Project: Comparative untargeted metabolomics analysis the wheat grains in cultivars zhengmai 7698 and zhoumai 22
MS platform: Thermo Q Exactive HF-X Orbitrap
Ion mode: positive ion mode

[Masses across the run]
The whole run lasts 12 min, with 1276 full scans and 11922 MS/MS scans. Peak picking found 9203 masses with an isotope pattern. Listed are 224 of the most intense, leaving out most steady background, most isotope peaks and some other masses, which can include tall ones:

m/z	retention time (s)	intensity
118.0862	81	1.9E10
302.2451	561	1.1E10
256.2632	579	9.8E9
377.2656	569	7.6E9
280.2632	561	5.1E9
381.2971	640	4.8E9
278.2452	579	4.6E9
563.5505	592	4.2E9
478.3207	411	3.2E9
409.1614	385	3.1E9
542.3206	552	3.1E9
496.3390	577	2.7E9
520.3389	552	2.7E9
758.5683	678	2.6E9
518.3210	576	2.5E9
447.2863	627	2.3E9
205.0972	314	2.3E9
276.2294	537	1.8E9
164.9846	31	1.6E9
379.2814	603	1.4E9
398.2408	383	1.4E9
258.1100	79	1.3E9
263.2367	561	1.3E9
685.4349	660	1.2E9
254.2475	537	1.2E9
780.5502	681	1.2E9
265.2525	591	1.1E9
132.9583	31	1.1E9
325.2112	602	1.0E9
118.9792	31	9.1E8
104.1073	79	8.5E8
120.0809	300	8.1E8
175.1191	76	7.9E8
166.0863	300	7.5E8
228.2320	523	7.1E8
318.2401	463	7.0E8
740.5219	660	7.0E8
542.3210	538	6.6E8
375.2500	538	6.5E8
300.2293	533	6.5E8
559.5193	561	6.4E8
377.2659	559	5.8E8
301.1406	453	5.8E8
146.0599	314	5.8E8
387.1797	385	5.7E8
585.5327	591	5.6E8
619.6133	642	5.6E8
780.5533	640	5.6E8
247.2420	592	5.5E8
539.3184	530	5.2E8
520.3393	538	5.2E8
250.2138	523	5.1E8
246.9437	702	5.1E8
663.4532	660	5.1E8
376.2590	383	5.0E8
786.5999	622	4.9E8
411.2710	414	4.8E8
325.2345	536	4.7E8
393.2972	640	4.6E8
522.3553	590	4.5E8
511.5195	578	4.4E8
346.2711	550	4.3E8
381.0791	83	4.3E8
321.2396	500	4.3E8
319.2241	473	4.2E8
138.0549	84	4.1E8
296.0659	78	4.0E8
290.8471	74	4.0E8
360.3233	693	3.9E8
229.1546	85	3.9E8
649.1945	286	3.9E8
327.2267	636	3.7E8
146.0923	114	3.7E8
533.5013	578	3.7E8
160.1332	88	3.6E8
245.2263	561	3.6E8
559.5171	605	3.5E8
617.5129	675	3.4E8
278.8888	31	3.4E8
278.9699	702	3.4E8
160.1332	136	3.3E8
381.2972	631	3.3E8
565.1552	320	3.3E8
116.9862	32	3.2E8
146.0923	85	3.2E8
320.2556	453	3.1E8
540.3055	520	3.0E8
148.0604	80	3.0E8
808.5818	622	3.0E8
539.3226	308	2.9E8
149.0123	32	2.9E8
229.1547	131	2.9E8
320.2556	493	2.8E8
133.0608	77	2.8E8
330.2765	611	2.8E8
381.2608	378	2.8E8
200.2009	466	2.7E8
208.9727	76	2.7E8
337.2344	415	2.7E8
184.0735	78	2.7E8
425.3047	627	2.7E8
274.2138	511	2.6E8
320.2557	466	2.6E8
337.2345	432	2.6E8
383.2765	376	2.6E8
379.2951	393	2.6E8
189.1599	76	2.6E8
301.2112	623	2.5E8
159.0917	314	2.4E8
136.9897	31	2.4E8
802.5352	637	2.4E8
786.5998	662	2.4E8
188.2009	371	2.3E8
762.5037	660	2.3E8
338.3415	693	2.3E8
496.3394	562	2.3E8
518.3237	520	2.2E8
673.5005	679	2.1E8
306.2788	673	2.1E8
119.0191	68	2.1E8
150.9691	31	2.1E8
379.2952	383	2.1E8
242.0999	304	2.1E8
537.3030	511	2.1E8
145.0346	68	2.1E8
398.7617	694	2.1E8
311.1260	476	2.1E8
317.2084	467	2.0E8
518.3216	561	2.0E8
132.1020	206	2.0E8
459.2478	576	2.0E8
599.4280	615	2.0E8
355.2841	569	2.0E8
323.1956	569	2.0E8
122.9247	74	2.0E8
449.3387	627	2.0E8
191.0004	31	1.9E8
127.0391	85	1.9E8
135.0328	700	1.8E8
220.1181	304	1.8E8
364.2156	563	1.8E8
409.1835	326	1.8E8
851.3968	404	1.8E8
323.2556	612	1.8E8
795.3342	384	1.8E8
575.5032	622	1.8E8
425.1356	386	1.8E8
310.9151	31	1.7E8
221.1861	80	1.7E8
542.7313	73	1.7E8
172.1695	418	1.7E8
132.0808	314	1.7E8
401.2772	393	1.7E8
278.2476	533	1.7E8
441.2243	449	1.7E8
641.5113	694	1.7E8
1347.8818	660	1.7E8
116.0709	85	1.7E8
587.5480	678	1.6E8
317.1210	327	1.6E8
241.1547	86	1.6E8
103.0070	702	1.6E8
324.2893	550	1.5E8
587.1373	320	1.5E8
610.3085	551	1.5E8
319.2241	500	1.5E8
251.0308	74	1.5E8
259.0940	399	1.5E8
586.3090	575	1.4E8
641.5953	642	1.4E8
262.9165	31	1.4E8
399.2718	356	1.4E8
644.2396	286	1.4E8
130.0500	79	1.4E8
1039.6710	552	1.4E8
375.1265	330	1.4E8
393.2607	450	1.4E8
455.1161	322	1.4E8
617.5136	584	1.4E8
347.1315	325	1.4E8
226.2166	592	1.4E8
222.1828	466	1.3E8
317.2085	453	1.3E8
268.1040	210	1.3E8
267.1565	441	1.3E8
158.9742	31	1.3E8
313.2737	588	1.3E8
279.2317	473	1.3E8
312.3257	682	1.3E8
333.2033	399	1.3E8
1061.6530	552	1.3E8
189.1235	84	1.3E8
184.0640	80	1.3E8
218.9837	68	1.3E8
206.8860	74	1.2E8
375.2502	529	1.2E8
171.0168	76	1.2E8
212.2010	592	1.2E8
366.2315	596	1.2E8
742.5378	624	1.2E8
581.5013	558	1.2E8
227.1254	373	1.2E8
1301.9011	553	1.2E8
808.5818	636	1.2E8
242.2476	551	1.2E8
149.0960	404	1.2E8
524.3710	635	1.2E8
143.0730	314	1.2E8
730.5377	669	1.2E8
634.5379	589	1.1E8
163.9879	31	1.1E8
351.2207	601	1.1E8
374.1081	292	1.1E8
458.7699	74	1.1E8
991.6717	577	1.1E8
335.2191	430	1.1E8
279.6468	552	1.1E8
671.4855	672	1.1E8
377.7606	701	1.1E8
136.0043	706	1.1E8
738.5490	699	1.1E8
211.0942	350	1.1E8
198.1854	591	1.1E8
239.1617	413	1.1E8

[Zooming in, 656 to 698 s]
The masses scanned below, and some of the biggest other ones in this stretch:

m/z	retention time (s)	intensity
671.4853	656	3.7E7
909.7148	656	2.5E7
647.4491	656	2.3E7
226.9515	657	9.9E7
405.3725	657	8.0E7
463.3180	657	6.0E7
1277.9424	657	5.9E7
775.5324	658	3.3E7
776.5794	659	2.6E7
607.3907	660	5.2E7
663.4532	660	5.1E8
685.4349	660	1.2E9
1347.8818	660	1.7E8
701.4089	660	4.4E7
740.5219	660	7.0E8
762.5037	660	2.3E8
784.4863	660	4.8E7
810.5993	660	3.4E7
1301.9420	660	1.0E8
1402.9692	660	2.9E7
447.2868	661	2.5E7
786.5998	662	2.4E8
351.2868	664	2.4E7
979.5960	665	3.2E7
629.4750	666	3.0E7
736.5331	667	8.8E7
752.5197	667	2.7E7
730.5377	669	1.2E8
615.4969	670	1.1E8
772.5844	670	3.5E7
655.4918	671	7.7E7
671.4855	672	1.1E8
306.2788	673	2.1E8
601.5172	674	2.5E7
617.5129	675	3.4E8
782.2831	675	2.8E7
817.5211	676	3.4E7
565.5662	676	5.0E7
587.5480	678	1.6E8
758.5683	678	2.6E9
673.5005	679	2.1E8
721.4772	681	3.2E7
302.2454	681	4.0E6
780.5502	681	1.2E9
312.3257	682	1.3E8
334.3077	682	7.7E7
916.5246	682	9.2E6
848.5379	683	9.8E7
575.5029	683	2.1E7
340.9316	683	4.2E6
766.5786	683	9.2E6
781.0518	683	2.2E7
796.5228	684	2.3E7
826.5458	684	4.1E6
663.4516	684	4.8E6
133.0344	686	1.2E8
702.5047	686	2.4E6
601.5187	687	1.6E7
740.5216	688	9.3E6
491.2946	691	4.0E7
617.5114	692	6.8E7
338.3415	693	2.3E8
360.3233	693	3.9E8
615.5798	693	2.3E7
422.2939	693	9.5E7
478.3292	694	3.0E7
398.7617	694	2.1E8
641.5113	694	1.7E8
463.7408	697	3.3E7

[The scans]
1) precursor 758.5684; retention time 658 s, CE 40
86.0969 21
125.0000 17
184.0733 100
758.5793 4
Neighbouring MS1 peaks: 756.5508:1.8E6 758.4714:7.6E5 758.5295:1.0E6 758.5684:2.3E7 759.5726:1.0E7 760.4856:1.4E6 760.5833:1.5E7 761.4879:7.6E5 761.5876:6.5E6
Lipid: PC 34:2 (C42H80NO8P, [M+H]+).
Peak assignments: m/z 86.0969 C5H12N+; m/z 125.0000 C2H6O4P+; m/z 184.0733 C5H15NO4P+; m/z 758.5793 C42H81NO8P+ precursor

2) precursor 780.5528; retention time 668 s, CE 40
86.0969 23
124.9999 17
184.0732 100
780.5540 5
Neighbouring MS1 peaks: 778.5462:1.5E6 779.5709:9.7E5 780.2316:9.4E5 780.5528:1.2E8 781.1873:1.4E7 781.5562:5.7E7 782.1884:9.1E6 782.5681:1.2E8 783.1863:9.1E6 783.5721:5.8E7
Elutes with scan 1, and together they fit one molecule, C42H80NO8P, as [M+H]+ there and [M+Na]+ here. From this scan alone: Likely formula C44H78NO8P ([M+H]+, ion C44H79NO8P+). (p = 0.98). Likely class: Glycerophospholipids.
Peak assignments: m/z 86.0969 C5H12N+; m/z 124.9999 C2H6O4P+; m/z 184.0732 C5H15NO4P+; m/z 780.5540 C44H79NO8P+ precursor

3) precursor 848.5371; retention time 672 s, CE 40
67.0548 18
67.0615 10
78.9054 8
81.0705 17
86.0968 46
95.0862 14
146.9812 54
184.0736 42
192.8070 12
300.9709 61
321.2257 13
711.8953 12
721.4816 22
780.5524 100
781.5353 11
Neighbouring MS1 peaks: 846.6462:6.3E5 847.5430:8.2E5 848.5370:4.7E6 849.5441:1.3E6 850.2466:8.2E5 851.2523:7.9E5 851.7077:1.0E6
Ion formula C45H80NNaO10P+; adduct and structure open. This ion alone may not settle the call. (p = 0.91).
Peak assignments: m/z 67.0548 C5H7+; m/z 81.0705 C6H9+; m/z 86.0968 C5H12N+; m/z 95.0862 C7H11+; m/z 146.9812 C2H5NaO4P+; m/z 781.5353 C42H79NaO9P+ (C3HNO lost)

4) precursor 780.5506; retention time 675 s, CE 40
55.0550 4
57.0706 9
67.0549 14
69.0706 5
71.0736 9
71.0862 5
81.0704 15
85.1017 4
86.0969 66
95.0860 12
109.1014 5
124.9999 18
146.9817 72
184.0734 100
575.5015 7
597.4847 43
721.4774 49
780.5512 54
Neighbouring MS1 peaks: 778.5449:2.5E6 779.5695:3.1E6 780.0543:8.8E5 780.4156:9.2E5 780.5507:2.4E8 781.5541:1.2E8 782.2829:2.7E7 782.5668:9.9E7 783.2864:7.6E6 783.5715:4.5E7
This mass peaks at the same time as that of scan 1, and together they fit one molecule, C42H80NO8P, as [M+H]+ there and [M+Na]+ here. That would make the ion C42H80NNaO8P+.
Peak assignments: m/z 55.0550 C4H7+; m/z 57.0706 C4H9+; m/z 67.0549 C5H7+; m/z 69.0706 C5H9+; m/z 71.0862 C5H11+; m/z 81.0704 C6H9+; m/z 85.1017 C6H13+; m/z 86.0969 C5H12N+; m/z 95.0860 C7H11+; m/z 109.1014 C8H13+; m/z 146.9817 C2H5NaO4P+; m/z 575.5015 C35H68NaO4+; m/z 721.4774 C39H71NaO8P+ (C3H9N lost); m/z 780.5512 C42H80NNaO8P+ precursor

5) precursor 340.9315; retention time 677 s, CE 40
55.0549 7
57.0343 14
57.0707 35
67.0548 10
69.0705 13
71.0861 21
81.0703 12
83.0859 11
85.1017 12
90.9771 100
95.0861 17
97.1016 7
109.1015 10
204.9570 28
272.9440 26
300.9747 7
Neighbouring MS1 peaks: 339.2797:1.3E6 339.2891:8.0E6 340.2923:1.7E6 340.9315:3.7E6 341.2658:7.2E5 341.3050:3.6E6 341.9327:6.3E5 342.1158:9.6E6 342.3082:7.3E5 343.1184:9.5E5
Low-mass fragments fit 109.1015 C8H13+, 97.1016 C7H13+, 95.0861 C7H11+, 85.1017 C6H13+, 83.0859 C6H11+, 81.0703 C6H9+, 71.0861 C5H11+, 69.0705 C5H9+, 67.0548 C5H7+, 57.0707 C4H9+, 57.0343 C3H5O+, 55.0549 C4H7+. The spectrum may be mixed.

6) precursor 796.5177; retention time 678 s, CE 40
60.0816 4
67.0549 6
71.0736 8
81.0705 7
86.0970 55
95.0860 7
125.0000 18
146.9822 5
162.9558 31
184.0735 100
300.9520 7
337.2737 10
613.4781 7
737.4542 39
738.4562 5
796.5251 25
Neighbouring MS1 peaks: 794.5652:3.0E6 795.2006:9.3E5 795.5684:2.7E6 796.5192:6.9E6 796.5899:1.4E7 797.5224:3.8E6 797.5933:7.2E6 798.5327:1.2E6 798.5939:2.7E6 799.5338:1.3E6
Low-mass fragments fit 95.0860 C7H11+, 86.0970 C5H12N+, 81.0705 C6H9+, 67.0549 C5H7+. The spectrum may be mixed.

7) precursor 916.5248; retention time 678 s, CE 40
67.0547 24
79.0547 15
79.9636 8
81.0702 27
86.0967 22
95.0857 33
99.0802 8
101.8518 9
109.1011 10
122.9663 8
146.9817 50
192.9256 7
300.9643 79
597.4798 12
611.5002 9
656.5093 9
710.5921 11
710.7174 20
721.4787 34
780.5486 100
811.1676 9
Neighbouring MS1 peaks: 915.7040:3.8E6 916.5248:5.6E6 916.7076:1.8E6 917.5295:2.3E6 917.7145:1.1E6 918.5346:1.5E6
Best ion formula, uncertain: C46H78NO17+. A better scan would help confirm this.

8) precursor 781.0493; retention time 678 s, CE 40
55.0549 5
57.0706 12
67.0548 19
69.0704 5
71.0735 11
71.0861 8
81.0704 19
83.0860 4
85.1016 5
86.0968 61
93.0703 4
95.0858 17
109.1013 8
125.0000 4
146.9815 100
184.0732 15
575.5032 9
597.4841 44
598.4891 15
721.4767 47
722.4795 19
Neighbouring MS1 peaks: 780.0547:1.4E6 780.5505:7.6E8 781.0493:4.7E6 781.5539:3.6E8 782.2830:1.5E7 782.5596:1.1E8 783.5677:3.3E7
Low-mass fragments fit 109.1013 C8H13+, 95.0858 C7H11+, 86.0968 C5H12N+, 81.0704 C6H9+, 71.0861 C5H11+, 69.0704 C5H9+, 67.0548 C5H7+, 57.0706 C4H9+, 55.0549 C4H7+. The spectrum may be mixed.

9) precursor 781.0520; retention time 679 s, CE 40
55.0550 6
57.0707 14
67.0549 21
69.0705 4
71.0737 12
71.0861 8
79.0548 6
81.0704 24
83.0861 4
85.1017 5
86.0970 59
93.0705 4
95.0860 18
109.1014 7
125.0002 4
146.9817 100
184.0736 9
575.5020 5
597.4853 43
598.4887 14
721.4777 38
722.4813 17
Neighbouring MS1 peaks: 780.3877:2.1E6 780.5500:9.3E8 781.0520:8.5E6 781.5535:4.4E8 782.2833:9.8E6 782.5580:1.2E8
Low-mass fragments fit 109.1014 C8H13+, 95.0860 C7H11+, 86.0970 C5H12N+, 81.0704 C6H9+, 79.0548 C6H7+, 71.0861 C5H11+, 67.0549 C5H7+, 57.0707 C4H9+, 55.0550 C4H7+. The spectrum may be mixed.

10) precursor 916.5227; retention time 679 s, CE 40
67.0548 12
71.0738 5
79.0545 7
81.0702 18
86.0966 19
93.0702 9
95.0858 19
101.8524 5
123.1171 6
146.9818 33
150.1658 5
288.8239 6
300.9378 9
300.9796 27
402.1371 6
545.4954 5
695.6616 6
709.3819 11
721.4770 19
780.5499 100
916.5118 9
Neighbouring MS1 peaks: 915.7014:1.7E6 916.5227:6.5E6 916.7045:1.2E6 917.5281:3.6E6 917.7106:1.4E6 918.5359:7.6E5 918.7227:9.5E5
Best ion formula, uncertain: C46H78NO17+. A better scan would help confirm this.

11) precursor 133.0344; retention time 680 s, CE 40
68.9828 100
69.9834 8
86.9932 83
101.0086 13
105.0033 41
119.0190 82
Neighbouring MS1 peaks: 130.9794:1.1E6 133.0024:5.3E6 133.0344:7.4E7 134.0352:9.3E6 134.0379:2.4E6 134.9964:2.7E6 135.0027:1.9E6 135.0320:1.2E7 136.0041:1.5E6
Probably not a sample metabolite as such: magnesium adduct ion, MgC3H9O4+. (p = 0.97)

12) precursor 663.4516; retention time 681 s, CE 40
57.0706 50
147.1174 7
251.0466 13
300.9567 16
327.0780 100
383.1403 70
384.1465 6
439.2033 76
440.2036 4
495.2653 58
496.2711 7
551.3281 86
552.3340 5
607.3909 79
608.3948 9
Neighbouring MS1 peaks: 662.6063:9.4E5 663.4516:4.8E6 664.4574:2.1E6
Tentative: Tris(2,4-di-tert-butylphenyl)phosphate (C42H63O4P, [M+H]+), CC(C)(C)c1ccc(OP(=O)(Oc2ccc(C(C)(C)C)cc2C(C)(C)C)Oc2ccc(C(C)(C)C)cc2C(C)(C)C)c(C(C)(C)C)c1, or a close isomer. Compound class: Organic phosphoric acids and derivatives.
Peak assignments: m/z 327.0780 C18H16O4P+; m/z 383.1403 C22H24O4P+; m/z 439.2033 C26H32O4P+; m/z 495.2653 C30H40O4P+; m/z 551.3281 C34H48O4P+; m/z 607.3909 C38H56O4P+ (C4H8 lost)

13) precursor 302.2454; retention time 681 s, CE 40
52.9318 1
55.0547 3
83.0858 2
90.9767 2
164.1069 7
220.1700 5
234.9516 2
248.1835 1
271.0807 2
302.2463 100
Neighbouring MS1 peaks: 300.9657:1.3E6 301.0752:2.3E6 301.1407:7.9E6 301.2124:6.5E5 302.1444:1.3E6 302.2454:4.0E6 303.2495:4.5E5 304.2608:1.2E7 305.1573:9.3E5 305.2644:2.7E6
Low-mass fragments fit 83.0858 C6H11+, 55.0547 C4H7+. Tentative formulas, best first: C18H33NNaO+, score 0.11.

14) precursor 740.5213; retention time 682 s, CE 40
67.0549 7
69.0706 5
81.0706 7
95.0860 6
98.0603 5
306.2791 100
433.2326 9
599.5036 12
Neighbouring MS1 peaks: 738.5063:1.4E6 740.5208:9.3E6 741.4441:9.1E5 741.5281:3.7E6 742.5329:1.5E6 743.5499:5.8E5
[M+H]+ of C41H74NO8P; a weak lead is LNAPE 18:2/N-18:2, CCCCCC=CCC=CCCCCCCCC(=O)NCCOP(=O)(O)OCC(O)COC(=O)CCCCCCCC=CCC=CCCCCC or something close to it. (p = 0.59). Likely class: Glycerophospholipids.
Peak assignments: m/z 67.0549 C5H7+; m/z 69.0706 C5H9+; m/z 81.0706 C6H9+; m/z 95.0860 C7H11+; m/z 98.0603 C5H8NO+; m/z 306.2791 C20H36NO+; m/z 599.5036 C39H67O4+

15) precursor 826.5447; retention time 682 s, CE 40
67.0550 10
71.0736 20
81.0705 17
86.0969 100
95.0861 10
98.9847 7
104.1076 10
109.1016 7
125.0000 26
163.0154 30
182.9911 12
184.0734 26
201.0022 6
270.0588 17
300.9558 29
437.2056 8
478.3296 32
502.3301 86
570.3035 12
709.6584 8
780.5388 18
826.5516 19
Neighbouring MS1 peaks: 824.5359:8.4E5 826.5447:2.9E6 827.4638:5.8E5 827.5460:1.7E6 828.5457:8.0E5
Low-mass fragments fit 109.1016 C8H13+, 104.1076 C5H14NO+, 95.0861 C7H11+, 86.0969 C5H12N+, 81.0705 C6H9+, 67.0550 C5H7+.

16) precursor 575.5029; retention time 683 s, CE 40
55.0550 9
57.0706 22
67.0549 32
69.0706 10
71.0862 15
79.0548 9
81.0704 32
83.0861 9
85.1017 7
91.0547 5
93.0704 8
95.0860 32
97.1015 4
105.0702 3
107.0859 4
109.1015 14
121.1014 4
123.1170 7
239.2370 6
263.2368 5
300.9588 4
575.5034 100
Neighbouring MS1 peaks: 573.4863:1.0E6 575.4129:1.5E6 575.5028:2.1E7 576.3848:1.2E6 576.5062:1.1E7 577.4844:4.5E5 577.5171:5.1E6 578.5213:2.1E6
Ion formula C37H67O4+; adduct and structure open. (p = 1.00).
Peak assignments: m/z 55.0550 C4H7+; m/z 57.0706 C4H9+; m/z 67.0549 C5H7+; m/z 69.0706 C5H9+; m/z 71.0862 C5H11+; m/z 79.0548 C6H7+; m/z 81.0704 C6H9+; m/z 83.0861 C6H11+; m/z 85.1017 C6H13+; m/z 91.0547 C7H7+; m/z 93.0704 C7H9+; m/z 95.0860 C7H11+; m/z 97.1015 C7H13+; m/z 105.0702 C8H9+; m/z 107.0859 C8H11+; m/z 109.1015 C8H13+; m/z 121.1014 C9H13+; m/z 123.1170 C9H15+; m/z 239.2370 C16H31O+; m/z 263.2368 C18H31O+; m/z 575.5034 C37H67O4+ precursor

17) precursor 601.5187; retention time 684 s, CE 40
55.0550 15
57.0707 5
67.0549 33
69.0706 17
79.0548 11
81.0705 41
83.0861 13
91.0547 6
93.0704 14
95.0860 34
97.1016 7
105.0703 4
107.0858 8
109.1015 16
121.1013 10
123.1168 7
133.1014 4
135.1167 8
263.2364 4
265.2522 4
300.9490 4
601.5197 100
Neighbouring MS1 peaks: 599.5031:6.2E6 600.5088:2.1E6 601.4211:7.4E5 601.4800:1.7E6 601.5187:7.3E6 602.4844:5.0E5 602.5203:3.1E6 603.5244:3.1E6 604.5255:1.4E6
Likely formula C39H70O5 ([M+H-H2O]+, ion C39H69O4+). (p = 0.91). Likely class: Glycerolipids.
Peak assignments: m/z 55.0550 C4H7+; m/z 57.0707 C4H9+; m/z 67.0549 C5H7+; m/z 69.0706 C5H9+; m/z 79.0548 C6H7+; m/z 81.0705 C6H9+; m/z 83.0861 C6H11+; m/z 91.0547 C7H7+; m/z 93.0704 C7H9+; m/z 95.0860 C7H11+; m/z 97.1016 C7H13+; m/z 105.0703 C8H9+; m/z 107.0858 C8H11+; m/z 109.1015 C8H13+; m/z 121.1013 C9H13+; m/z 123.1168 C9H15+; m/z 133.1014 C10H13+; m/z 135.1167 C10H15+; m/z 601.5197 C39H69O4+ precursor

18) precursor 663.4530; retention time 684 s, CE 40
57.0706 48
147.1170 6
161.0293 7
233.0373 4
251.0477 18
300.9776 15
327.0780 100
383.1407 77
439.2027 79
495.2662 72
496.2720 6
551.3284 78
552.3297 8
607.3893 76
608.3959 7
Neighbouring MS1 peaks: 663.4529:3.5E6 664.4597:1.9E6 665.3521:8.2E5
Level 3: C42H63O4P | [M+H]+ | Tris(2,4-di-tert-butylphenyl)phosphate or isomer | CC(C)(C)c1cc(C(C)(C)C)ccc1OP(=O)(Oc1ccc(C(C)(C)C)cc1C(C)(C)C)Oc1ccc(C(C)(C)C)cc1C(C)(C)C.
Peak assignments: m/z 327.0780 C18H16O4P+; m/z 383.1407 C22H24O4P+; m/z 439.2027 C26H32O4P+; m/z 495.2662 C30H40O4P+; m/z 551.3284 C34H48O4P+

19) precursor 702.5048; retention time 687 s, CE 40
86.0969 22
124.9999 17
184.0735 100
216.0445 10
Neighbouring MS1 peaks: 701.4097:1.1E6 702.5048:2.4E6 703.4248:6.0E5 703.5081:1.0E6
Lipid: PC 30:2 (C38H72NO8P, [M+H]+). Only the total of carbons and double bonds is known.
Peak assignments: m/z 86.0969 C5H12N+; m/z 124.9999 C2H6O4P+; m/z 184.0735 C5H15NO4P+

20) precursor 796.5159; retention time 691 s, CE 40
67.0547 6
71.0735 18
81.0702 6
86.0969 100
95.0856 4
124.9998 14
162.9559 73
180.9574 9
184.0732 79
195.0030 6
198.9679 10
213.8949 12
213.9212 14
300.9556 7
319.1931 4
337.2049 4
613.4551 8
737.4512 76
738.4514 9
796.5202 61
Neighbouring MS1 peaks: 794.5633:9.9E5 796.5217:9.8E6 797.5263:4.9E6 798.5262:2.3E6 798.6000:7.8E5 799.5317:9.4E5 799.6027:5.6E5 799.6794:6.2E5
Low-mass fragments fit 86.0969 C5H12N+, 81.0702 C6H9+, 67.0547 C5H7+.

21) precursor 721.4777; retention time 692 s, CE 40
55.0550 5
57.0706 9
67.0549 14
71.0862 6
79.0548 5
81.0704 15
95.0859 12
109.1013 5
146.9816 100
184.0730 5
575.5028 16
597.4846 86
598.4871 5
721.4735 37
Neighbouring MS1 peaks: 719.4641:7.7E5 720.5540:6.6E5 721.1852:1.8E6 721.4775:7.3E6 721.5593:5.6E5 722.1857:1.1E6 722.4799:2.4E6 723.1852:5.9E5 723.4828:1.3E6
Tentative formulas, best first: C39H71NaO8P+, score 0.55. Top candidate: [M+Na]+ of C39H71O8P. Assuming C39H71NaO8P+: peaks explained: 597.4846 C37H66NaO4+, 146.9816 C2H5NaO4P+, 109.1013 C8H13+, 95.0859 C7H11+, 81.0704 C6H9+, 79.0548 C6H7+, 71.0862 C5H11+, 67.0549 C5H7+, 57.0706 C4H9+, 55.0550 C4H7+.

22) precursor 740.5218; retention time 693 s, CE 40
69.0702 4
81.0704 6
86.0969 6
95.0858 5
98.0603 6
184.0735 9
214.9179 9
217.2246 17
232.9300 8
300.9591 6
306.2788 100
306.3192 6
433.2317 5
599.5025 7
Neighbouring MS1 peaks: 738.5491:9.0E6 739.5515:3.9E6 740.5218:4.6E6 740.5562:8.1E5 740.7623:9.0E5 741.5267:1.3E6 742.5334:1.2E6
Best ion formula, uncertain: C41H75NO8P+. (p = 0.76). Likely class: Glycerophospholipids.
Peak assignments: m/z 69.0702 C5H9+; m/z 81.0704 C6H9+; m/z 86.0969 C5H12N+; m/z 95.0858 C7H11+; m/z 98.0603 C5H8NO+; m/z 184.0735 C5H15NO4P+; m/z 306.2788 C20H36NO+

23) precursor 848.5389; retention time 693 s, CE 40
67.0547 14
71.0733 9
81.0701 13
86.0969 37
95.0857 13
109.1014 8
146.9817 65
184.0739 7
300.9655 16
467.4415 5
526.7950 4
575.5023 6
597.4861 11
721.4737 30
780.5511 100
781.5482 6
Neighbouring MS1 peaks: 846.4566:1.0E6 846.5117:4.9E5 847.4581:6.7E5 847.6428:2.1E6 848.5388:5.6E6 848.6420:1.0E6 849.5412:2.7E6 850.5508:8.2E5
Low-mass fragments fit 109.1014 C8H13+, 95.0857 C7H11+, 86.0969 C5H12N+, 81.0701 C6H9+, 67.0547 C5H7+.

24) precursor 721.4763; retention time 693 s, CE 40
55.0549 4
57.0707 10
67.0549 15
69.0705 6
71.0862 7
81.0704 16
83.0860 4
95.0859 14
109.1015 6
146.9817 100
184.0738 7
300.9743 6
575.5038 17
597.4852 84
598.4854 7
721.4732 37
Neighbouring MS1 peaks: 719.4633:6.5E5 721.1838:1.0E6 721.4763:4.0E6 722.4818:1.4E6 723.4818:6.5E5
Low-mass fragments fit 109.1015 C8H13+, 95.0859 C7H11+, 81.0704 C6H9+, 71.0862 C5H11+, 69.0705 C5H9+, 67.0549 C5H7+, 57.0707 C4H9+.

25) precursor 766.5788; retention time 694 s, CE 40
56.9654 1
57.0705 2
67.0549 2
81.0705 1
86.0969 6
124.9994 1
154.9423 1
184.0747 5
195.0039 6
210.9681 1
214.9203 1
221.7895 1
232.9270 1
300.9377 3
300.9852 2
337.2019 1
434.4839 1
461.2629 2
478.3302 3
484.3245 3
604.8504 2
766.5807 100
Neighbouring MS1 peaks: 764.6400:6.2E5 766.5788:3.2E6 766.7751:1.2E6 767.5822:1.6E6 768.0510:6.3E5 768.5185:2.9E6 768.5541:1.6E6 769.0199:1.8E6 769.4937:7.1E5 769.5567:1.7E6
Low-mass fragments fit 86.0969 C5H12N+, 81.0705 C6H9+, 67.0549 C5H7+, 57.0705 C4H9+.

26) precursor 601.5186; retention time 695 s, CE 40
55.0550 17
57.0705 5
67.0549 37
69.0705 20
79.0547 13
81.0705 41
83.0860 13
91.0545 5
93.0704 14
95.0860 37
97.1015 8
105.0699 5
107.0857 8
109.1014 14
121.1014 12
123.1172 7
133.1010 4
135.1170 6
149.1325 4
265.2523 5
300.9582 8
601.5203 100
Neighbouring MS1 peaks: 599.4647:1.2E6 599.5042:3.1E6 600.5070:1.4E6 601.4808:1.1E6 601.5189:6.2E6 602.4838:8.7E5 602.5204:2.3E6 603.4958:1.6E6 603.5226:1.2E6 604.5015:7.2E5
Likely formula C39H70O5 ([M+H-H2O]+, ion C39H69O4+). (p = 0.91). Likely class: Glycerolipids.
Peak assignments: m/z 55.0550 C4H7+; m/z 57.0705 C4H9+; m/z 67.0549 C5H7+; m/z 69.0705 C5H9+; m/z 79.0547 C6H7+; m/z 81.0705 C6H9+; m/z 83.0860 C6H11+; m/z 91.0545 C7H7+; m/z 93.0704 C7H9+; m/z 95.0860 C7H11+; m/z 97.1015 C7H13+; m/z 105.0699 C8H9+; m/z 107.0857 C8H11+; m/z 109.1014 C8H13+; m/z 121.1014 C9H13+; m/z 123.1172 C9H15+; m/z 133.1010 C10H13+; m/z 135.1170 C10H15+; m/z 149.1325 C11H17+; m/z 265.2523 C18H33O+; m/z 601.5203 C39H69O4+ precursor

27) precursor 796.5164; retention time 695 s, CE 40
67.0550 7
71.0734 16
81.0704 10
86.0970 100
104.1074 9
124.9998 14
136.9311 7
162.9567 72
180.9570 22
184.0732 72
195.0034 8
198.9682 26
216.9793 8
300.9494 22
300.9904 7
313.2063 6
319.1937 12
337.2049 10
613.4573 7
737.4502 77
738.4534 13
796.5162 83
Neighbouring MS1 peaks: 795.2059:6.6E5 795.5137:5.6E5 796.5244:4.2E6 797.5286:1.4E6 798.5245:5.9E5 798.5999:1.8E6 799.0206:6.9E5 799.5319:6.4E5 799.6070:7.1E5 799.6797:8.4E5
Low-mass fragments fit 104.1074 C5H14NO+, 86.0970 C5H12N+, 81.0704 C6H9+, 67.0550 C5H7+.

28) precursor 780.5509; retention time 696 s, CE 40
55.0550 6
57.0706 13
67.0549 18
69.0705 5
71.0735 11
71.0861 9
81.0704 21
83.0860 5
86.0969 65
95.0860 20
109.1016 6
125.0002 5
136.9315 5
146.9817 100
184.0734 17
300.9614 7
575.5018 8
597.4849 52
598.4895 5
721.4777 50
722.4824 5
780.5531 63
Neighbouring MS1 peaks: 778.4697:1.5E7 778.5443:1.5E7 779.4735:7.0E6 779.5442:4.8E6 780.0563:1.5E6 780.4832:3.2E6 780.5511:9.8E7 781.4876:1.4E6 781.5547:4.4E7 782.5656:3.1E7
This mass peaks at the same time as that of scan 1, and the two masses fit one molecule, C42H80NO8P, as [M+H]+ there and [M+Na]+ here. That would make the ion C42H80NNaO8P+.
Peak assignments: m/z 55.0550 C4H7+; m/z 57.0706 C4H9+; m/z 67.0549 C5H7+; m/z 69.0705 C5H9+; m/z 71.0861 C5H11+; m/z 81.0704 C6H9+; m/z 83.0860 C6H11+; m/z 86.0969 C5H12N+; m/z 95.0860 C7H11+; m/z 109.1016 C8H13+; m/z 146.9817 C2H5NaO4P+; m/z 575.5018 C35H68NaO4+; m/z 721.4777 C39H71NaO8P+ (C3H9N lost); m/z 780.5531 C42H80NNaO8P+ precursor

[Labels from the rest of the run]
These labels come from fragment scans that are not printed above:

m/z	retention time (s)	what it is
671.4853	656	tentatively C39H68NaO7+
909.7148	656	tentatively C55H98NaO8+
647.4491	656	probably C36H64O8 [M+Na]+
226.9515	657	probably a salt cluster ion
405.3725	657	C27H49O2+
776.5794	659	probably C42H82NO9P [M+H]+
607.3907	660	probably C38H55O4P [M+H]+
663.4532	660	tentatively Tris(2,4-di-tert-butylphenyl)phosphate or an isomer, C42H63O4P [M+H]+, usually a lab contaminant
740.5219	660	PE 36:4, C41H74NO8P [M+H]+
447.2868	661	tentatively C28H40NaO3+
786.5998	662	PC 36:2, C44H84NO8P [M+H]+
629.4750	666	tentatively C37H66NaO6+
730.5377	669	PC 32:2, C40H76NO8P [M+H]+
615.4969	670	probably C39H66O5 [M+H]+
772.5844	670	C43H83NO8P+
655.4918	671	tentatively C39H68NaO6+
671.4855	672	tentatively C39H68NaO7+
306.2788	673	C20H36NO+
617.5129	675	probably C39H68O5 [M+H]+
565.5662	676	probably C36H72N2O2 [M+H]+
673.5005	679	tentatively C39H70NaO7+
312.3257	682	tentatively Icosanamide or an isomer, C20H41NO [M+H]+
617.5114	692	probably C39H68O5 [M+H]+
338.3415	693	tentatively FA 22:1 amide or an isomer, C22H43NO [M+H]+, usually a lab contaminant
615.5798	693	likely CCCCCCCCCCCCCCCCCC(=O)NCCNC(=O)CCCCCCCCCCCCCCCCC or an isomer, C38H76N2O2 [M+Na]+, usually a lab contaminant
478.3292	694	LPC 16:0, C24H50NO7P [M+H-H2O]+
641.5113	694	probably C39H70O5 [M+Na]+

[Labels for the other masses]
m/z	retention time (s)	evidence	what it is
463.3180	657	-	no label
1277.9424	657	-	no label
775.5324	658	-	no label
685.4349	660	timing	probably [M+Na]+ of the molecule that gives 663.4532 (tentatively Tris(2,4-di-tert-butylphenyl)phosphate or an isomer), usually a lab contaminant
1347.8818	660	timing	probably [2M+Na]+ of the molecule that gives 663.4532 (tentatively Tris(2,4-di-tert-butylphenyl)phosphate or an isomer), usually a lab contaminant
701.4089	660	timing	probably [M+K]+ of the molecule that gives 663.4532 (tentatively Tris(2,4-di-tert-butylphenyl)phosphate or an isomer), usually a lab contaminant
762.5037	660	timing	probably [M+Na]+ of the molecule that gives 740.5219 (PE 36:4)
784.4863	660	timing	probably [M+2Na-H]+ of the molecule that gives 740.5219 (PE 36:4)
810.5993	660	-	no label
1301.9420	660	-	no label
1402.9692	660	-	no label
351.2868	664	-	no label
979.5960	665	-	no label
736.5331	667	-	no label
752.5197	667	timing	probably [M+Na]+ of the molecule that gives 730.5377 (PC 32:2)
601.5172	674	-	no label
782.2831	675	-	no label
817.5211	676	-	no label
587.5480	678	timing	probably [M+Na]+ of the molecule that gives 565.5662 (C36H72N2O2)
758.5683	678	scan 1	PC 34:2, C42H80NO8P [M+H]+
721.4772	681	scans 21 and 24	no label
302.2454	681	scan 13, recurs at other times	no label (perhaps background, or a peak's tail)
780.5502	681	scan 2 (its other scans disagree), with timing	probably C44H78NO8P [M+H]+, though it may just be [M+Na]+ of the molecule that gives 758.5683 (PC 34:2)
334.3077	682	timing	probably [M+Na]+ of the molecule that gives 312.3257 (tentatively Icosanamide or an isomer)
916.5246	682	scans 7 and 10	tentatively C46H78NO17+
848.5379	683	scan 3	probably C45H80NNaO10P+
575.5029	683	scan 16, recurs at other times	C37H67O4+ (perhaps background, or a peak's tail)
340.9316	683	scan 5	no label
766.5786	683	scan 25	no label
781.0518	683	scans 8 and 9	no label
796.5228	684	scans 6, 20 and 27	no label
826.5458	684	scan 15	no label
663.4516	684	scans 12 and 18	tentatively Tris(2,4-di-tert-butylphenyl)phosphate or an isomer, C42H63O4P [M+H]+, usually a lab contaminant
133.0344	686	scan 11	probably a magnesium adduct ion
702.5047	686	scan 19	PC 30:2, C38H72NO8P [M+H]+
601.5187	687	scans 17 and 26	probably C39H70O5 [M+H-H2O]+
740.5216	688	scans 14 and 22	tentatively LNAPE 18:2/N-18:2 or an isomer, C41H74NO8P [M+H]+
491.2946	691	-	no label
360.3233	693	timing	probably [M+Na]+ of the molecule that gives 338.3415 (tentatively FA 22:1 amide or an isomer), usually a lab contaminant
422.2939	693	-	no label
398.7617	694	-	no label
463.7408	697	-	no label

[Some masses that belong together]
- At 660 s, 4 masses probably come from one molecule, tentatively Tris(2,4-di-tert-butylphenyl)phosphate or an isomer (C42H63O4P), usually a lab contaminant: 663.4532 [M+H]+, 685.4349 [M+Na]+, 701.4089 [M+K]+ and 1347.8818 [2M+Na]+.
- At 660 s, 3 masses probably come from one molecule, PE 36:4 (C41H74NO8P): 740.5219 [M+H]+, 762.5037 [M+Na]+ and 784.4863 [M+2Na-H]+.
- At 669 s, 2 masses probably come from one molecule, PC 32:2 (C40H76NO8P): 730.5377 [M+H]+ and 752.5197 [M+Na]+.
- At 676 s, 2 masses probably come from one molecule, C36H72N2O2: 565.5662 [M+H]+ and 587.5480 [M+Na]+.
- At 682 s, 2 masses probably come from one molecule, tentatively Icosanamide or an isomer (C20H41NO): 312.3257 [M+H]+ and 334.3077 [M+Na]+.
- At 693 s, 2 masses probably come from one molecule, tentatively FA 22:1 amide or an isomer (C22H43NO), usually a lab contaminant: 338.3415 [M+H]+ and 360.3233 [M+Na]+.